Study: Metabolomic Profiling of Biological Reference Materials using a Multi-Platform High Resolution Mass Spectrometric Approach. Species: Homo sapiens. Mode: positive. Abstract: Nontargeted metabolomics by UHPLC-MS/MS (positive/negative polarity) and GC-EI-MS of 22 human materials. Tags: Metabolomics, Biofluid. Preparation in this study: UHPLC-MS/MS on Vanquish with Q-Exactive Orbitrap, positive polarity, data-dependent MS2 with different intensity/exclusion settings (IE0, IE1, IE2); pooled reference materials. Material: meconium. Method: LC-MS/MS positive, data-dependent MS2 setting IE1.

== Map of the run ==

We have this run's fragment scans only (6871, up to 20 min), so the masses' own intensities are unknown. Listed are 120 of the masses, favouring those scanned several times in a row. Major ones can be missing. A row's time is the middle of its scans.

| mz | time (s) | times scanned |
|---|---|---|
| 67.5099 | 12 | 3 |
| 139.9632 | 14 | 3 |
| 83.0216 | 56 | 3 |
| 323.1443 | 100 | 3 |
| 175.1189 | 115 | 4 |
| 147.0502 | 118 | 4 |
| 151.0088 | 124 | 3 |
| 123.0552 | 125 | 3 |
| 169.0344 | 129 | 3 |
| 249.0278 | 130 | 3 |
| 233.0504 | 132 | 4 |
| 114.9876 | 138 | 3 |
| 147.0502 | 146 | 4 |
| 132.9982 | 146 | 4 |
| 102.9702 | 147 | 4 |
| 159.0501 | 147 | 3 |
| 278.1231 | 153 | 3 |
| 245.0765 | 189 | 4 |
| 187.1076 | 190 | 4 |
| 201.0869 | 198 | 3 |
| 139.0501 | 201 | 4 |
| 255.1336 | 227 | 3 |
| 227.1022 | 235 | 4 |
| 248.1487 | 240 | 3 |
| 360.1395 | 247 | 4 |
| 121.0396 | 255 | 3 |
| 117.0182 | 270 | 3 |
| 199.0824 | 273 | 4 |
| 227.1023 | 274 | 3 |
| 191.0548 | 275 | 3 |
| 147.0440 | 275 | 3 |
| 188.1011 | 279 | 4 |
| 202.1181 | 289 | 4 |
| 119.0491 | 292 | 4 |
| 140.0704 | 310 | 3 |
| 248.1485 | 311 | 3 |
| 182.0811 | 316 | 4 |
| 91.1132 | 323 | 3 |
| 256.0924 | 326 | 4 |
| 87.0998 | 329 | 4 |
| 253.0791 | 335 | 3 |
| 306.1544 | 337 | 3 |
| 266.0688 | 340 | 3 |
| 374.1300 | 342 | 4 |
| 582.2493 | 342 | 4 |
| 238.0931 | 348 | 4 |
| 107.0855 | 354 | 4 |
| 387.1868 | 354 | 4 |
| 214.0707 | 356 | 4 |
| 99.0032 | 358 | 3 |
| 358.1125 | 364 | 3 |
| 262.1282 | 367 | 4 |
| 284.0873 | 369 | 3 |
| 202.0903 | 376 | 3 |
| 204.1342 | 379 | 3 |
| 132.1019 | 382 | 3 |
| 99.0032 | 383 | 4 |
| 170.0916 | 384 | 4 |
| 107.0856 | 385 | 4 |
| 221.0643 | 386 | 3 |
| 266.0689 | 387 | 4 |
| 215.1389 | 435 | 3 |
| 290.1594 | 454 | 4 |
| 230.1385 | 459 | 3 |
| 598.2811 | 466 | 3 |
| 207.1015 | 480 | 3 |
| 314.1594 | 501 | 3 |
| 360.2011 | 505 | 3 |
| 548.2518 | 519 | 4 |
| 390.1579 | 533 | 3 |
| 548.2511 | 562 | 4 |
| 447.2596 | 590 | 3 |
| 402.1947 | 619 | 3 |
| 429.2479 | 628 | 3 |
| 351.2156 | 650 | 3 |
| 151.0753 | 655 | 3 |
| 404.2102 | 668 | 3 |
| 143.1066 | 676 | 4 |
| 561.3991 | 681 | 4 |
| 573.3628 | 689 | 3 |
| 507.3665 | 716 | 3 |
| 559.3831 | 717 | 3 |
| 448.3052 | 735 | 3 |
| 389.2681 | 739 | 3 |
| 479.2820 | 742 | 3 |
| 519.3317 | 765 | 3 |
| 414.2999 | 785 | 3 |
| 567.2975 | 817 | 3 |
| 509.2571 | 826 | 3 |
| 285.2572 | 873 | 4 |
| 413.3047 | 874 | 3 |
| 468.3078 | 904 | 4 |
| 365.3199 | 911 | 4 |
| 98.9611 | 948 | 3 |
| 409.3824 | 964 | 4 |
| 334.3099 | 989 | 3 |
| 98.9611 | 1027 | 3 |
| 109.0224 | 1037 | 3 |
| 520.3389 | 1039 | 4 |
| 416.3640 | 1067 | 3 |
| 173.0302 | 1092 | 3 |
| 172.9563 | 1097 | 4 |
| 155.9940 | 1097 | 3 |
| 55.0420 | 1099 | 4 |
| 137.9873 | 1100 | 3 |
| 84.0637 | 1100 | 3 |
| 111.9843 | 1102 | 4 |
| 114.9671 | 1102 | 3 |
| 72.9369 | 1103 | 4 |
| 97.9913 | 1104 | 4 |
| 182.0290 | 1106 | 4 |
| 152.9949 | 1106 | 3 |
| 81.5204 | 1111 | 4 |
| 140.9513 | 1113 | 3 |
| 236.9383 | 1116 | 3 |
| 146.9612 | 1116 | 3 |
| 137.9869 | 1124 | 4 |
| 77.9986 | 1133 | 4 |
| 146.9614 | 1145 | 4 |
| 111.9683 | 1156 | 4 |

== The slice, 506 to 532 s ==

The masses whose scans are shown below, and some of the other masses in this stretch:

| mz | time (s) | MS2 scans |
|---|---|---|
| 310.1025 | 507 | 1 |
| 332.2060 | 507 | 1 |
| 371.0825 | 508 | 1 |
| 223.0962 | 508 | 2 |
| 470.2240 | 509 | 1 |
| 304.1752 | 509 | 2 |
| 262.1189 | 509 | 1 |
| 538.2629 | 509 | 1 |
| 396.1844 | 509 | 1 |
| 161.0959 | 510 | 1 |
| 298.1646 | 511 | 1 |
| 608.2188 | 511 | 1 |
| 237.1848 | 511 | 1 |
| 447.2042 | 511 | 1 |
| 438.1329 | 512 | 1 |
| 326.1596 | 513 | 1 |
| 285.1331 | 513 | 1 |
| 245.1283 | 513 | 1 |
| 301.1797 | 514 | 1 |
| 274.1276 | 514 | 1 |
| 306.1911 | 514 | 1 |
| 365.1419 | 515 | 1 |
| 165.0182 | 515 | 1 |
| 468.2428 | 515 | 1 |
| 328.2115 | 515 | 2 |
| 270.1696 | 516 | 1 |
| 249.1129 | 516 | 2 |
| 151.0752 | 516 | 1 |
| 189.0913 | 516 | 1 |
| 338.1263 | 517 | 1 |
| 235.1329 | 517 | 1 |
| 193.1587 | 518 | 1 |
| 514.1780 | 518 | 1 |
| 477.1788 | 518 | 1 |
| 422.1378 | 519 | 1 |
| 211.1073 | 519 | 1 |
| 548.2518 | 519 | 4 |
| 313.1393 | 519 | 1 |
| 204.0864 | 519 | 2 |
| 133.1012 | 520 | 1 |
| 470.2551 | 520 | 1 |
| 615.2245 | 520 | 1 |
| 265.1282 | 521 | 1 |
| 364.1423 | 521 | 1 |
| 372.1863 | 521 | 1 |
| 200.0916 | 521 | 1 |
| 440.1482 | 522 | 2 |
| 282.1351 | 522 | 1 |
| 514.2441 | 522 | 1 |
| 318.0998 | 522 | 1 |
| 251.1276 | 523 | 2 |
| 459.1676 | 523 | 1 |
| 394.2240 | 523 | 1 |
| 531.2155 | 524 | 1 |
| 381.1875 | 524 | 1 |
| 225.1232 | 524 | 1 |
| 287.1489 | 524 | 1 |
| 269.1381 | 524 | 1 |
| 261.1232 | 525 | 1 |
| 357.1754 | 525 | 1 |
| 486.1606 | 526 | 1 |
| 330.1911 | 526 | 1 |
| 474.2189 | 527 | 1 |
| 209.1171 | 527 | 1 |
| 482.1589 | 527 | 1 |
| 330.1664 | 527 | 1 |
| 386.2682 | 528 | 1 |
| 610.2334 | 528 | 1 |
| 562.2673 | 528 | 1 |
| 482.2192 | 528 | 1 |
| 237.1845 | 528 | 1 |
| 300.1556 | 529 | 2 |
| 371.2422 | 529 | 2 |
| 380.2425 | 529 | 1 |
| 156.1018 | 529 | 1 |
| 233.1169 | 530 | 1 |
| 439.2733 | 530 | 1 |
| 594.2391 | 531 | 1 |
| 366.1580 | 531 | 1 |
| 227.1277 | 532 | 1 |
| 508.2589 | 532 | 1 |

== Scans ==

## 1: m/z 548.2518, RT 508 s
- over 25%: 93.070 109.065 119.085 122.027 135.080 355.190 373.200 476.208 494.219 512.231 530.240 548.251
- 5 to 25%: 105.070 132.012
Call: Likely formula C25H41NO10S ([M+H]+, ion C25H42NO10S+). Estimated probability 0.77.
Assigned peaks:
  m/z 548.251 C25H42NO10S+ precursor
  m/z 530.240 C25H40NO9S+ (loss of H2O)
  m/z 512.231 C25H38NO8S+ (loss of 2 H2O)
  m/z 494.219 C22H38O10S+•
  m/z 476.208 C22H36O9S+•
  m/z 373.200 C22H29O5+
  m/z 355.190 C22H27O4+
  m/z 135.080 C9H11O+
  m/z 132.012 C4H6NO2S+
  m/z 122.027 C3H8NO2S+
  m/z 119.085 C9H11+
  m/z 109.065 C7H9O+
  m/z 105.070 C8H9+
  m/z 93.070 C7H9+

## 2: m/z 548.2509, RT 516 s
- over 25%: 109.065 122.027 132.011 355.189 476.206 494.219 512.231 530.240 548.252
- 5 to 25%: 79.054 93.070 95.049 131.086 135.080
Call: Likely formula C25H41NO10S ([M+H]+, ion C25H42NO10S+). Estimated probability 0.78.
Assigned peaks:
  m/z 548.252 C25H42NO10S+ precursor
  m/z 530.240 C25H40NO9S+ (loss of H2O)
  m/z 512.231 C25H38NO8S+ (loss of 2 H2O)
  m/z 494.219 C25H36NO7S+ (loss of 3 H2O)
  m/z 476.206 C22H36O9S+•
  m/z 135.080 C9H11O+
  m/z 132.011 C4H6NO2S+
  m/z 131.086 C10H11+
  m/z 122.027 C3H8NO2S+
  m/z 109.065 C7H9O+
  m/z 95.049 C6H7O+
  m/z 93.070 C7H9+
  m/z 79.054 C6H7+

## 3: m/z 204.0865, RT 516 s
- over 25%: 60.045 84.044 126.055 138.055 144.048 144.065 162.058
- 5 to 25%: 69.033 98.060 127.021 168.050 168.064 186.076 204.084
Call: Likely N-acetylglucosamine, CC(=O)NC1C(O)OC(CO)C(O)C1O or a close isomer (C8H15NO6, [M+H-H2O]+). Estimated probability 0.74. Likely class: Organooxygen compounds.
Assigned peaks:
  m/z 204.084 C8H14NO5+ precursor
  m/z 186.076 C8H12NO4+ (loss of H2O)
  m/z 144.065 C6H10NO3+ (loss of C2H4O2)
  m/z 138.055 C7H8NO2+
  m/z 126.055 C6H8NO2+ (loss of C2H6O3)
  m/z 98.060 C5H8NO+
  m/z 84.044 C4H6NO+
  m/z 69.033 C4H5O+
  m/z 60.045 C2H6NO+
Possible structures for C8H15NO6 [M+H-H2O]+ (probability):
  N-acetylglucosamine, CC(=O)NC1C(O)OC(CO)C(O)C1O: 0.25
  N-Acetyl-D-Mannosamine, CC(=O)NC(C=O)C(O)C(O)C(O)CO: 0.05
  not listed: 0.70

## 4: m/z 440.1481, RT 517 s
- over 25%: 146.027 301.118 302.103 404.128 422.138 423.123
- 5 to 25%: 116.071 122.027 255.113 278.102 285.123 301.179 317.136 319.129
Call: Likely formula C19H25N3O7S ([M+H]+, ion C19H26N3O7S+). Estimated probability 0.92.
Assigned peaks:
  m/z 423.123 C19H23N2O7S+ (loss of NH3)
  m/z 422.138 C19H24N3O6S+ (loss of H2O)
  m/z 404.128 C19H22N3O5S+ (loss of 2 H2O)
  m/z 319.129 C16H19N2O5+
  m/z 317.136 C16H19N3O4+•
  m/z 301.179 C17H23N3O2+•
  m/z 301.118 C16H17N2O4+
  m/z 285.123 C16H17N2O3+
  m/z 278.102 C14H16NO5+
  m/z 255.113 C15H15N2O2+
  m/z 146.027 C5H8NO2S+
  m/z 122.027 C3H8NO2S+
  m/z 116.071 C5H10NO2+

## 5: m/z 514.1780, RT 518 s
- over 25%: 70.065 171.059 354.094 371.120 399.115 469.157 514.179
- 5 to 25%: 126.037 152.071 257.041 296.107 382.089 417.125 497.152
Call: Likely formula C21H31N5O6S2 ([M+H]+, ion C21H32N5O6S2+). Estimated probability 0.99.
Assigned peaks:
  m/z 514.179 C21H32N5O6S2+ precursor
  m/z 497.152 C21H29N4O6S2+ (loss of NH3)
  m/z 469.157 C20H29N4O5S2+ (loss of CH3NO)
  m/z 417.125 C16H25N4O5S2+ (loss of C5H7NO)
  m/z 399.115 C16H23N4O4S2+
  m/z 382.089 C16H20N3O4S2+
  m/z 371.120 C15H23N4O3S2+
  m/z 354.094 C15H20N3O3S2+
  m/z 296.107 C13H18N3O3S+
  m/z 171.059 C7H11N2OS+
  m/z 152.071 C8H10NO2+
  m/z 126.037 C6H8NS+
  m/z 70.065 C4H8N+
Possible structures for C21H31N5O6S2 [M+H]+ (probability):
  NC1CSSCC(C(=O)N2CCCC2C(=O)O)NC(=O)C2CCCN2C(=O)C2CCCN2C1=O (in silico): 0.15
  not listed: 0.85

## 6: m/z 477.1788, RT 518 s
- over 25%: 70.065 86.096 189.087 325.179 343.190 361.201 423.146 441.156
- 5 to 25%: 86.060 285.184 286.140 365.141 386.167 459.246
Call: Fragments with one fitting formula: 86.096 C5H12N+, 86.060 C4H8NO+, 70.065 C4H8N+.

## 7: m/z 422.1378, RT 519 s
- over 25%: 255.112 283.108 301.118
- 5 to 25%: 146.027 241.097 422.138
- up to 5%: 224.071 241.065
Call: Comes out with scan 4, and the two masses fit one molecule, C19H25N3O7S, as [M+H]+ there and [M+H-H2O]+ here. That would make the ion C19H24N3O6S+.
Assigned peaks:
  m/z 422.138 C19H24N3O6S+ precursor
  m/z 301.118 C16H17N2O4+
  m/z 283.108 C16H15N2O3+
  m/z 255.112 C15H15N2O2+
  m/z 241.097 C14H13N2O2+
  m/z 146.027 C5H8NO2S+

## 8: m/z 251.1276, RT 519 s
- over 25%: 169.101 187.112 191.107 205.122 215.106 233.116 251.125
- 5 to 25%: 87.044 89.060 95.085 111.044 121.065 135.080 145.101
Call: Neutral losses: H2O to 233.116, 2 H2O to 215.106, CH2O2 to 205.122, CH2O2 + H2O to 187.112. Fragments with one fitting formula: 145.101 C11H13+, 135.080 C9H11O+, 121.065 C8H9O+, 111.044 C6H7O2+, 95.085 C7H11+, 89.060 C4H9O2+, 87.044 C4H7O2+.

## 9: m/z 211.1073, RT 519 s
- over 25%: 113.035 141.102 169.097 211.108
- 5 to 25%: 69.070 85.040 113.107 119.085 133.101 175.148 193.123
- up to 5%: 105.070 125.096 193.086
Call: Composition C10H15N2O3+; not identified further. Estimated probability 0.94.
Assigned peaks:
  m/z 211.108 C10H15N2O3+ precursor
  m/z 169.097 C8H13N2O2+ (loss of C2H2O)
  m/z 141.102 C7H13N2O+ (loss of C3H2O2)
  m/z 125.096 C8H13O+ (loss of C2H2N2O2)
  m/z 119.085 C9H11+ (loss of CH4N2O3)
  m/z 113.107 C6H13N2+ (loss of C4H2O3)
  m/z 113.035 C4H5N2O2+ (loss of C6H10O)
  m/z 105.070 C8H9+
  m/z 85.040 C3H5N2O+
  m/z 69.070 C5H9+
Possible structures for C10H14N2O3 [M+H]+ (probability):
  1-acetyl-3-(2-methylpropylidene)piperazine-2,5-dione, CC(=O)N1CC(=O)NC(=CC(C)C)C1=O: 0.15
  not listed: 0.85

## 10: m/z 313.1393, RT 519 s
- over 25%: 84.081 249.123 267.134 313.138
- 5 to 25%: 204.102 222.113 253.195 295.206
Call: Likely formula C14H20N2O6 ([M+H]+, ion C14H21N2O6+). Estimated probability 0.84.
Assigned peaks:
  m/z 313.138 C14H21N2O6+ precursor
  m/z 267.134 C13H19N2O4+ (loss of CH2O2)
  m/z 249.123 C13H17N2O3+ (loss of CH2O2 + H2O)
  m/z 222.113 C12H16NO3+ (loss of C2H5NO3)
  m/z 204.102 C12H14NO2+
  m/z 84.081 C5H10N+

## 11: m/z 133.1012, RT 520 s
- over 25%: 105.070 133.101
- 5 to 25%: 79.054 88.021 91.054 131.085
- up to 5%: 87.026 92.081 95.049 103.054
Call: Composition C10H13+; not identified further. Estimated probability 1.00.
Assigned peaks:
  m/z 133.101 C10H13+ precursor
  m/z 105.070 C8H9+ (loss of C2H4)
  m/z 103.054 C8H7+ (loss of C2H6)
  m/z 91.054 C7H7+ (loss of C3H6)
  m/z 79.054 C6H7+ (loss of C4H6)

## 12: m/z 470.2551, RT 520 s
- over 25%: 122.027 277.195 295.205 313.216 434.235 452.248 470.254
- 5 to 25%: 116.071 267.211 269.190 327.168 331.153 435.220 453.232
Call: Ranked ion formulas (unconfirmed): C24H40NO6S+ 0.54; C27H37ClN3O2+ 0.11. If C24H40NO6S+: fragment formulas: 453.232 C24H37O6S+, 452.248 C24H38NO5S+, 435.220 C24H35O5S+, 434.235 C24H36NO4S+, 313.216 C21H29O2+, 295.205 C21H27O+, 277.195 C21H25+, 269.190 C19H25O+, 267.211 C20H27+, 122.027 C3H8NO2S+, 116.071 C5H10NO2+. Neutral losses: 2 H2O to 434.235.

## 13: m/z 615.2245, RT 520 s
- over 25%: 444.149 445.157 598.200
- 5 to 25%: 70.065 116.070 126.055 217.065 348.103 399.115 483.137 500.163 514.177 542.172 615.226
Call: Tentative composition C24H43N2O12S2+. This ion alone may not settle the call. Estimated probability 0.64.
Assigned peaks:
  m/z 615.226 C24H43N2O12S2+ precursor
  m/z 598.200 C24H40NO12S2+ (loss of NH3)
  m/z 542.172 C21H36NO11S2+ (loss of C3H7NO)
  m/z 514.177 C20H36NO10S2+
  m/z 500.163 C19H34NO10S2+
  m/z 483.137 C22H29NO7S2+•
  m/z 445.157 C17H33O9S2+
  m/z 399.115 C15H27O8S2+
  m/z 126.055 C6H8NO2+
  m/z 116.070 C5H10NO2+
  m/z 70.065 C4H8N+

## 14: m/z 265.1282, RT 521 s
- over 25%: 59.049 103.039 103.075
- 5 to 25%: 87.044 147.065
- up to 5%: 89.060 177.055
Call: Composition C11H21O7+; not identified further. Estimated probability 0.97.
Assigned peaks:
  m/z 177.055 C10H9O3+
  m/z 147.065 C6H11O4+
  m/z 103.075 C5H11O2+
  m/z 103.039 C4H7O3+
  m/z 89.060 C4H9O2+
  m/z 87.044 C4H7O2+
  m/z 59.049 C3H7O+
Possible structures for C11H20O7 [M+H]+ (probability):
  1,3,6,9,12,15-hexaoxacycloheptadecan-4-one, O=C1COCCOCCOCCOCCOCO1: 0.06
  1,3,6,9,12,15-hexaoxacycloheptadecan-2-one, O=C1OCCOCCOCCOCCOCCO1: 0.04
  not listed: 0.90

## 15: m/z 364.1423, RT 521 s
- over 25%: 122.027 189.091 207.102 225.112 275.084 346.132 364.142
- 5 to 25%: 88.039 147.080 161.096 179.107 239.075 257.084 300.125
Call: Tentative composition C15H26NO7S+. Estimated probability 0.59.
Assigned peaks:
  m/z 364.142 C15H26NO7S+ precursor
  m/z 346.132 C15H24NO6S+ (loss of H2O)
  m/z 257.084 C12H17O4S+
  m/z 239.075 C12H15O3S+
  m/z 225.112 C12H17O4+
  m/z 207.102 C12H15O3+
  m/z 189.091 C12H13O2+
  m/z 179.107 C11H15O2+
  m/z 161.096 C11H13O+
  m/z 147.080 C10H11O+
  m/z 122.027 C3H8NO2S+
  m/z 88.039 C3H6NO2+

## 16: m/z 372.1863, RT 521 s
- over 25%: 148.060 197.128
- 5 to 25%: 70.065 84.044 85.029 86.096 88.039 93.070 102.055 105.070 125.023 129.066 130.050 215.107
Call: Fragments with one fitting formula: 148.060 C5H10NO4+, 130.050 C5H8NO3+, 129.066 C5H9N2O2+, 125.023 C6H5O3+, 105.070 C8H9+, 102.055 C4H8NO2+, 93.070 C7H9+, 88.039 C3H6NO2+, 86.096 C5H12N+, 85.029 C4H5O2+, 84.044 C4H6NO+, 70.065 C4H8N+.

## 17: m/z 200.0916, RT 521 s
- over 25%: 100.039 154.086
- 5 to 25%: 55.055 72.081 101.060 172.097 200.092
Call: Composition C9H14NO4+; not identified further. Estimated probability 1.00.
Assigned peaks:
  m/z 200.092 C9H14NO4+ precursor
  m/z 172.097 C8H14NO3+ (loss of CO)
  m/z 154.086 C8H12NO2+ (loss of CH2O2)
  m/z 101.060 C5H9O2+ (loss of C4H5NO2)
  m/z 100.039 C4H6NO2+
  m/z 72.081 C4H10N+
  m/z 55.055 C4H7+
Possible structures (probability):
  2-(3-carboxypropanoylamino)-3-methylbutanoic acid, CC(C)C(NC(=O)CCC(=O)O)C(=O)O as [M+H-H2O]+: 0.41
  2-(2,5-dihydroxypyrrol-1-yl)-3-methylbutanoic acid, CC(C)C(C(=O)O)n1c(O)ccc1O as [M+H]+: 0.03
  not listed: 0.56

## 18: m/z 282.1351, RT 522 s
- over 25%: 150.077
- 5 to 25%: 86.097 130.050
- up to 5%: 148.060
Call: Ranked ion formulas (unconfirmed): C15H16N5O+ 0.11. Fragments with one fitting formula: 150.077 C6H8N5+, 130.050 C5H8NO3+, 86.097 C5H12N+.

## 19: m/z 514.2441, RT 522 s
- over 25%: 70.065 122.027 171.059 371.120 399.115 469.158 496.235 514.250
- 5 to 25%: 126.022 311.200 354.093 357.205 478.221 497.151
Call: Neutral losses: H2O to 496.235. Fragments with one fitting formula: 70.065 C4H8N+.

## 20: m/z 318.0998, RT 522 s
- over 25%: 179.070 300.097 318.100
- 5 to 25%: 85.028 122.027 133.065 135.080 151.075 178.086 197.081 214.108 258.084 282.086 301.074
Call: Likely formula C13H19NO6S ([M+H]+, ion C13H20NO6S+). Estimated probability 0.78.
Assigned peaks:
  m/z 318.100 C13H20NO6S+ precursor
  m/z 301.074 C13H17O6S+ (loss of NH3)
  m/z 214.108 C10H16NO4+
  m/z 197.081 C10H13O4+
  m/z 179.070 C10H11O3+
  m/z 178.086 C10H12NO2+
  m/z 151.075 C9H11O2+
  m/z 135.080 C9H11O+
  m/z 133.065 C9H9O+
  m/z 122.027 C3H8NO2S+
  m/z 85.028 C4H5O2+

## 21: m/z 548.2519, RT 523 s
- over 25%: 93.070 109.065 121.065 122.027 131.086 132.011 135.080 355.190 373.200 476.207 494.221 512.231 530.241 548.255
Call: Likely formula C25H41NO10S ([M+H]+, ion C25H42NO10S+). Estimated probability 0.79.
Assigned peaks:
  m/z 548.255 C25H42NO10S+ precursor
  m/z 530.241 C25H40NO9S+ (loss of H2O)
  m/z 512.231 C25H38NO8S+ (loss of 2 H2O)
  m/z 494.221 C25H36NO7S+ (loss of 3 H2O)
  m/z 476.207 C22H36O9S+•
  m/z 373.200 C22H29O5+
  m/z 355.190 C22H27O4+
  m/z 135.080 C9H11O+
  m/z 132.011 C4H6NO2S+
  m/z 131.086 C10H11+
  m/z 122.027 C3H8NO2S+
  m/z 121.065 C8H9O+
  m/z 109.065 C7H9O+
  m/z 93.070 C7H9+

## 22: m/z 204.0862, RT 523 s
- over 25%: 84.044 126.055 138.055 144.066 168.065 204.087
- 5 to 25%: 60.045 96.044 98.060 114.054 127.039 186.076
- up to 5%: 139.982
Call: [M+H-H2O]+, C8H15NO6, C1(O)OC(CO)C(O)C(O)C1N=C(C)O, N-acetylglucosamine [level 2] Alternative with the same formula: N-Acetyl-D-Mannosamine (CC(=O)NC(C=O)C(O)C(O)C(O)CO).
Assigned peaks:
  m/z 204.087 C8H14NO5+ precursor
  m/z 186.076 C8H12NO4+ (loss of H2O)
  m/z 168.065 C8H10NO3+ (loss of 2 H2O)
  m/z 144.066 C6H10NO3+ (loss of C2H4O2)
  m/z 138.055 C7H8NO2+
  m/z 127.039 C6H7O3+ (loss of C2H7NO2)
  m/z 126.055 C6H8NO2+ (loss of C2H6O3)
  m/z 98.060 C5H8NO+
  m/z 96.044 C5H6NO+
  m/z 84.044 C4H6NO+
  m/z 60.045 C2H6NO+

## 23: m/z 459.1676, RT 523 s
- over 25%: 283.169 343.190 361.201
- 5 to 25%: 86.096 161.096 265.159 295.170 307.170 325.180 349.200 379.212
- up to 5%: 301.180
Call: Likely formula C21H30O9S ([M+H]+, ion C21H31O9S+). Estimated probability 0.85.
Assigned peaks:
  m/z 379.212 C21H31O6+ (loss of SO3)
  m/z 361.201 C21H29O5+ (loss of H2O4S)
  m/z 349.200 C20H29O5+
  m/z 301.180 C19H25O3+
  m/z 295.170 C20H23O2+
  m/z 283.169 C19H23O2+
  m/z 265.159 C19H21O+
  m/z 161.096 C11H13O+

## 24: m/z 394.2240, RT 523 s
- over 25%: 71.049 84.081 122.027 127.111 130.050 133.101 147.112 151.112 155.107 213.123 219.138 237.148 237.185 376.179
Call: Fragments with one fitting formula: 155.107 C9H15O2+, 151.112 C10H15O+, 147.112 C6H15N2O2+, 133.101 C10H13+, 130.050 C5H8NO3+, 127.111 C8H15O+, 84.081 C5H10N+, 71.049 C4H7O+.

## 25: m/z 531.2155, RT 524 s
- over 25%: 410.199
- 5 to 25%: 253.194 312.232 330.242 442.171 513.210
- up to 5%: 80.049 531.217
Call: Ranked ion formulas (unconfirmed): C27H35N2O7S+ 0.35.

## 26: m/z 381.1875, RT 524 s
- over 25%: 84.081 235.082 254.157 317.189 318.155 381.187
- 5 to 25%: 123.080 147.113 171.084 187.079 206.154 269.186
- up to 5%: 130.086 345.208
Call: Level 4: C16H32N2O4S2 | [M+H]+.
Assigned peaks:
  m/z 381.187 C16H33N2O4S2+ precursor
  m/z 318.155 C15H28NO2S2+ (loss of CH5NO2)
  m/z 317.189 C15H29N2O3S+ (loss of CH4OS)
  m/z 269.186 C14H25N2O3+
  m/z 254.157 C14H24NOS+
  m/z 235.082 C10H19O2S2+
  m/z 206.154 C13H20NO+
  m/z 187.079 C9H15O2S+
  m/z 171.084 C9H15OS+
  m/z 147.113 C6H15N2O2+
  m/z 130.086 C6H12NO2+
  m/z 123.080 C8H11O+
  m/z 84.081 C5H10N+

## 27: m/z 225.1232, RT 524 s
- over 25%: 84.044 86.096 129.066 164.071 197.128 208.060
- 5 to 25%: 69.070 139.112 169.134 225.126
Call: Composition C11H17N2O3+; not identified further. Possibly formed in the source. Estimated probability 1.00.
Assigned peaks:
  m/z 197.128 C10H17N2O2+ (loss of CO)
  m/z 169.134 C9H17N2O+ (loss of C2O2)
  m/z 164.071 C9H10NO2+ (loss of C2H7NO)
  m/z 139.112 C9H15O+ (loss of C2H2N2O2)
  m/z 129.066 C5H9N2O2+ (loss of C6H8O)
  m/z 86.096 C5H12N+
  m/z 84.044 C4H6NO+
  m/z 69.070 C5H9+

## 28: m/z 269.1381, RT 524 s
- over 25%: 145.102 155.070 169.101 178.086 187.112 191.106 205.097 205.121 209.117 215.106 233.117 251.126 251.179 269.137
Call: Neutral losses: 2 H2O to 233.117, 3 H2O to 215.106, C2H4O2 to 209.117. Fragments with one fitting formula: 155.070 C8H11O3+, 145.102 C11H13+.

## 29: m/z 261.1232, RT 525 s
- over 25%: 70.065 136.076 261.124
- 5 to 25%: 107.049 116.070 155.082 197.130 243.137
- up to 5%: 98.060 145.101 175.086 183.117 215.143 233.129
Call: Likely cyclo(tyrosyl-prolyl), O=C1NC(Cc2ccc(O)cc2)C(=O)N2CCCC12 or a close isomer (C14H16N2O3, [M+H]+). Estimated probability 0.79.
Assigned peaks:
  m/z 261.124 C14H17N2O3+ precursor
  m/z 233.129 C13H17N2O2+ (loss of CO)
  m/z 175.086 C10H11N2O+ (loss of C4H6O2)
  m/z 155.082 C7H11N2O2+
  m/z 145.101 C11H13+
  m/z 136.076 C8H10NO+
  m/z 116.070 C5H10NO2+
  m/z 107.049 C7H7O+
  m/z 98.060 C5H8NO+
  m/z 70.065 C4H8N+

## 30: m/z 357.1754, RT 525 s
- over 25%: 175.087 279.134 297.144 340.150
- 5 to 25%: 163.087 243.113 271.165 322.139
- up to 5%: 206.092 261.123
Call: Composition C15H25N4O6+; not identified further. Estimated probability 0.99.
Assigned peaks:
  m/z 340.150 C15H22N3O6+ (loss of NH3)
  m/z 322.139 C15H20N3O5+ (loss of H2O + NH3)
  m/z 297.144 C14H21N2O5+ (loss of CH4N2O)
  m/z 279.134 C14H19N2O4+ (loss of CH6N2O2)
  m/z 271.165 C13H23N2O4+ (loss of C2H2N2O2)
  m/z 261.123 C14H17N2O3+
  m/z 243.113 C14H15N2O2+
  m/z 206.092 C10H12N3O2+
  m/z 175.087 C10H11N2O+
  m/z 163.087 C9H11N2O+

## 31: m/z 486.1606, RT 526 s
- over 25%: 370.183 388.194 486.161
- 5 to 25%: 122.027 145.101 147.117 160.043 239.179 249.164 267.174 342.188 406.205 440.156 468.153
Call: Tentative composition C22H32NO7S2+. Estimated probability 0.64.
Assigned peaks:
  m/z 486.161 C22H32NO7S2+ precursor
  m/z 440.156 C21H30NO5S2+ (loss of CH2O2)
  m/z 406.205 C22H32NO4S+ (loss of SO3)
  m/z 388.194 C22H30NO3S+ (loss of H2O4S)
  m/z 342.188 C21H28NOS+
  m/z 267.174 C19H23O+
  m/z 249.164 C19H21+
  m/z 239.179 C18H23+
  m/z 160.043 C6H10NO2S+
  m/z 147.117 C11H15+
  m/z 145.101 C11H13+
  m/z 122.027 C3H8NO2S+

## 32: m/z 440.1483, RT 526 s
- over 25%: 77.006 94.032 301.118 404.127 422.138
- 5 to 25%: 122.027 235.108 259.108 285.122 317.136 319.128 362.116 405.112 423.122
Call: Likely formula C19H25N3O7S ([M+H]+, ion C19H26N3O7S+). A better scan would help confirm this. Estimated probability 0.85.
Assigned peaks:
  m/z 423.122 C19H23N2O7S+ (loss of NH3)
  m/z 422.138 C19H24N3O6S+ (loss of H2O)
  m/z 405.112 C19H21N2O6S+ (loss of H2O + NH3)
  m/z 404.127 C19H22N3O5S+ (loss of 2 H2O)
  m/z 362.116 C17H20N3O4S+ (loss of C2H6O3)
  m/z 319.128 C16H19N2O5+
  m/z 317.136 C16H19N3O4+•
  m/z 301.118 C16H17N2O4+
  m/z 285.122 C13H19NO6+•
  m/z 259.108 C14H15N2O3+
  m/z 235.108 C12H15N2O3+
  m/z 122.027 C3H8NO2S+
  m/z 94.032 C2H8NOS+
  m/z 77.006 C2H5OS+

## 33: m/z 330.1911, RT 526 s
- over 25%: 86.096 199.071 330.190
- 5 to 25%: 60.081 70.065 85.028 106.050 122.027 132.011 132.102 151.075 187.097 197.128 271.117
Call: Tentative composition C16H28NO6+. Estimated probability 0.59.
Assigned peaks:
  m/z 330.190 C16H28NO6+ precursor
  m/z 271.117 C13H19O6+ (loss of C3H9N)
  m/z 187.097 C9H15O4+
  m/z 151.075 C9H11O2+
  m/z 132.102 C6H14NO2+
  m/z 106.050 C3H8NO3+
  m/z 86.096 C5H12N+
  m/z 85.028 C4H5O2+
  m/z 70.065 C4H8N+
  m/z 60.081 C3H10N+

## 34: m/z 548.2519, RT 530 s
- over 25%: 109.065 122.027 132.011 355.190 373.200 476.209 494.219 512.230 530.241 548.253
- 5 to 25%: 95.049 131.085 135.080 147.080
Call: Likely formula C25H41NO10S ([M+H]+, ion C25H42NO10S+). Estimated probability 0.78.
Assigned peaks:
  m/z 548.253 C25H42NO10S+ precursor
  m/z 530.241 C25H40NO9S+ (loss of H2O)
  m/z 512.230 C25H38NO8S+ (loss of 2 H2O)
  m/z 494.219 C25H36NO7S+ (loss of 3 H2O)
  m/z 476.209 C25H34NO6S+
  m/z 373.200 C22H29O5+
  m/z 355.190 C22H27O4+
  m/z 147.080 C10H11O+
  m/z 135.080 C9H11O+
  m/z 132.011 C4H6NO2S+
  m/z 131.085 C10H11+
  m/z 122.027 C3H8NO2S+
  m/z 109.065 C7H9O+
  m/z 95.049 C6H7O+

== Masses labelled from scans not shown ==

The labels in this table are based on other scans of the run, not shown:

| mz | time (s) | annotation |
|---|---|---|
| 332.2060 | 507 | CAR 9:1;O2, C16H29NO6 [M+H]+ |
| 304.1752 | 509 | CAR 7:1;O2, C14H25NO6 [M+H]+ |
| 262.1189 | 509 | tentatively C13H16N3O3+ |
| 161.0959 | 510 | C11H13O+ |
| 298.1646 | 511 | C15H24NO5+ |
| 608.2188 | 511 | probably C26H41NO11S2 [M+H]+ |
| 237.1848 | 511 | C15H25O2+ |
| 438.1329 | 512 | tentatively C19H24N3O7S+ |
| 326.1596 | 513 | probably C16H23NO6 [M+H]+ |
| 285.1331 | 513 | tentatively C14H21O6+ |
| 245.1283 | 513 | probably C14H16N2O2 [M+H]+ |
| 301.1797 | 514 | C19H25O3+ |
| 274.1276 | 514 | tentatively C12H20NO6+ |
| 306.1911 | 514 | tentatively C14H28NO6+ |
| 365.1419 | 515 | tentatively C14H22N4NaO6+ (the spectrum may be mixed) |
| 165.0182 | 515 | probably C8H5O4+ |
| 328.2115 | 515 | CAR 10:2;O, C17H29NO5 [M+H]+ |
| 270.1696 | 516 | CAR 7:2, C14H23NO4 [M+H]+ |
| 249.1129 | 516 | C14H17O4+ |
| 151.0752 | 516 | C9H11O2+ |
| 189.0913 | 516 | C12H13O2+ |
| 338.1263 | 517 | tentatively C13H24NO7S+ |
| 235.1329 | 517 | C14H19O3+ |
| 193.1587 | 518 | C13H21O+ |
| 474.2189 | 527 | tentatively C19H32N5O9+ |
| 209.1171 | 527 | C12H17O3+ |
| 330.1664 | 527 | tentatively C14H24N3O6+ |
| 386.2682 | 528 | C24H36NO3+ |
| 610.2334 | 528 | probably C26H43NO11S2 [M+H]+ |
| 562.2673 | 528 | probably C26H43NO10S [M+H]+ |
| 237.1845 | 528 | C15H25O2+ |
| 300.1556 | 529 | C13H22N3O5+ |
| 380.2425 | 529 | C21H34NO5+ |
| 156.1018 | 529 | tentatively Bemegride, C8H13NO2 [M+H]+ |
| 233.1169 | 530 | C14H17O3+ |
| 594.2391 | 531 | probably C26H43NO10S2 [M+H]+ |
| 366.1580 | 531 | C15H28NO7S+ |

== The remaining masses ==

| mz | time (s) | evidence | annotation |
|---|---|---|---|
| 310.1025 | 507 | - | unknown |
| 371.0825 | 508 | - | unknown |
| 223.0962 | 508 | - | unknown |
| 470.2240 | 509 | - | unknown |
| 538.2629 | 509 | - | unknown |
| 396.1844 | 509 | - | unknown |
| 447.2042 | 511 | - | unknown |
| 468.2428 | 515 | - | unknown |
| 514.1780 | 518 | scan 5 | probably C21H31N5O6S2 [M+H]+ |
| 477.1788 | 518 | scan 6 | unknown |
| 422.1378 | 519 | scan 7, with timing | probably [M+H-H2O]+ of the molecule that gives 440.1482 (C19H25N3O7S) |
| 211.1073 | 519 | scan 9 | C10H15N2O3+ |
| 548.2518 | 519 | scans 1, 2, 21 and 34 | probably C25H41NO10S [M+H]+ |
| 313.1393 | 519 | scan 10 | probably C14H20N2O6 [M+H]+ |
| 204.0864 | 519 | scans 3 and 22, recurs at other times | likely N-acetylglucosamine or an isomer, C8H15NO6 [M+H-H2O]+ (perhaps background, or a peak's tail) |
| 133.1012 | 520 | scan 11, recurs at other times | C10H13+ (perhaps background, or a peak's tail) |
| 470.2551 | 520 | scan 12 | unknown |
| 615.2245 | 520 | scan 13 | tentatively C24H43N2O12S2+ |
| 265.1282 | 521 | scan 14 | C11H21O7+ |
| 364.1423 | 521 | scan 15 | tentatively C15H26NO7S+ |
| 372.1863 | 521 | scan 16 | unknown |
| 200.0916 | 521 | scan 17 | C9H14NO4+ |
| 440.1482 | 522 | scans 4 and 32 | probably C19H25N3O7S [M+H]+ |
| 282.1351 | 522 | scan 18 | unknown |
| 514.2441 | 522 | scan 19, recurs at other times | unknown (perhaps background, or a peak's tail) |
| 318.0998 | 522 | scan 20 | probably C13H19NO6S [M+H]+ |
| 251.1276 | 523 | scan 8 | unknown |
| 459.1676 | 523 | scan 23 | probably C21H30O9S [M+H]+ |
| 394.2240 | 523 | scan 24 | unknown |
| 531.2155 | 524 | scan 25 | unknown |
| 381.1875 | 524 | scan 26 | probably C16H32N2O4S2 [M+H]+ |
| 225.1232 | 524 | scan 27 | C11H17N2O3+ |
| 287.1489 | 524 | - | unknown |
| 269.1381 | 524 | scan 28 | unknown |
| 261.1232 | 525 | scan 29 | likely cyclo(tyrosyl-prolyl) or an isomer, C14H16N2O3 [M+H]+ |
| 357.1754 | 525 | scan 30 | C15H25N4O6+ |
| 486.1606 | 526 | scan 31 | tentatively C22H32NO7S2+ |
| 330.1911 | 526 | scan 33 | tentatively C16H28NO6+ |
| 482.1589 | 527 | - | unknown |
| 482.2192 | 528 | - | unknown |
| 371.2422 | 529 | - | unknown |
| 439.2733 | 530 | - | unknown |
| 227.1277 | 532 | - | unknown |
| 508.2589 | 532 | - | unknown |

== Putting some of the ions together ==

- At 522 s, 2 masses probably come from one molecule, C19H25N3O7S: 440.1482 [M+H]+ and 422.1378 [M+H-H2O]+.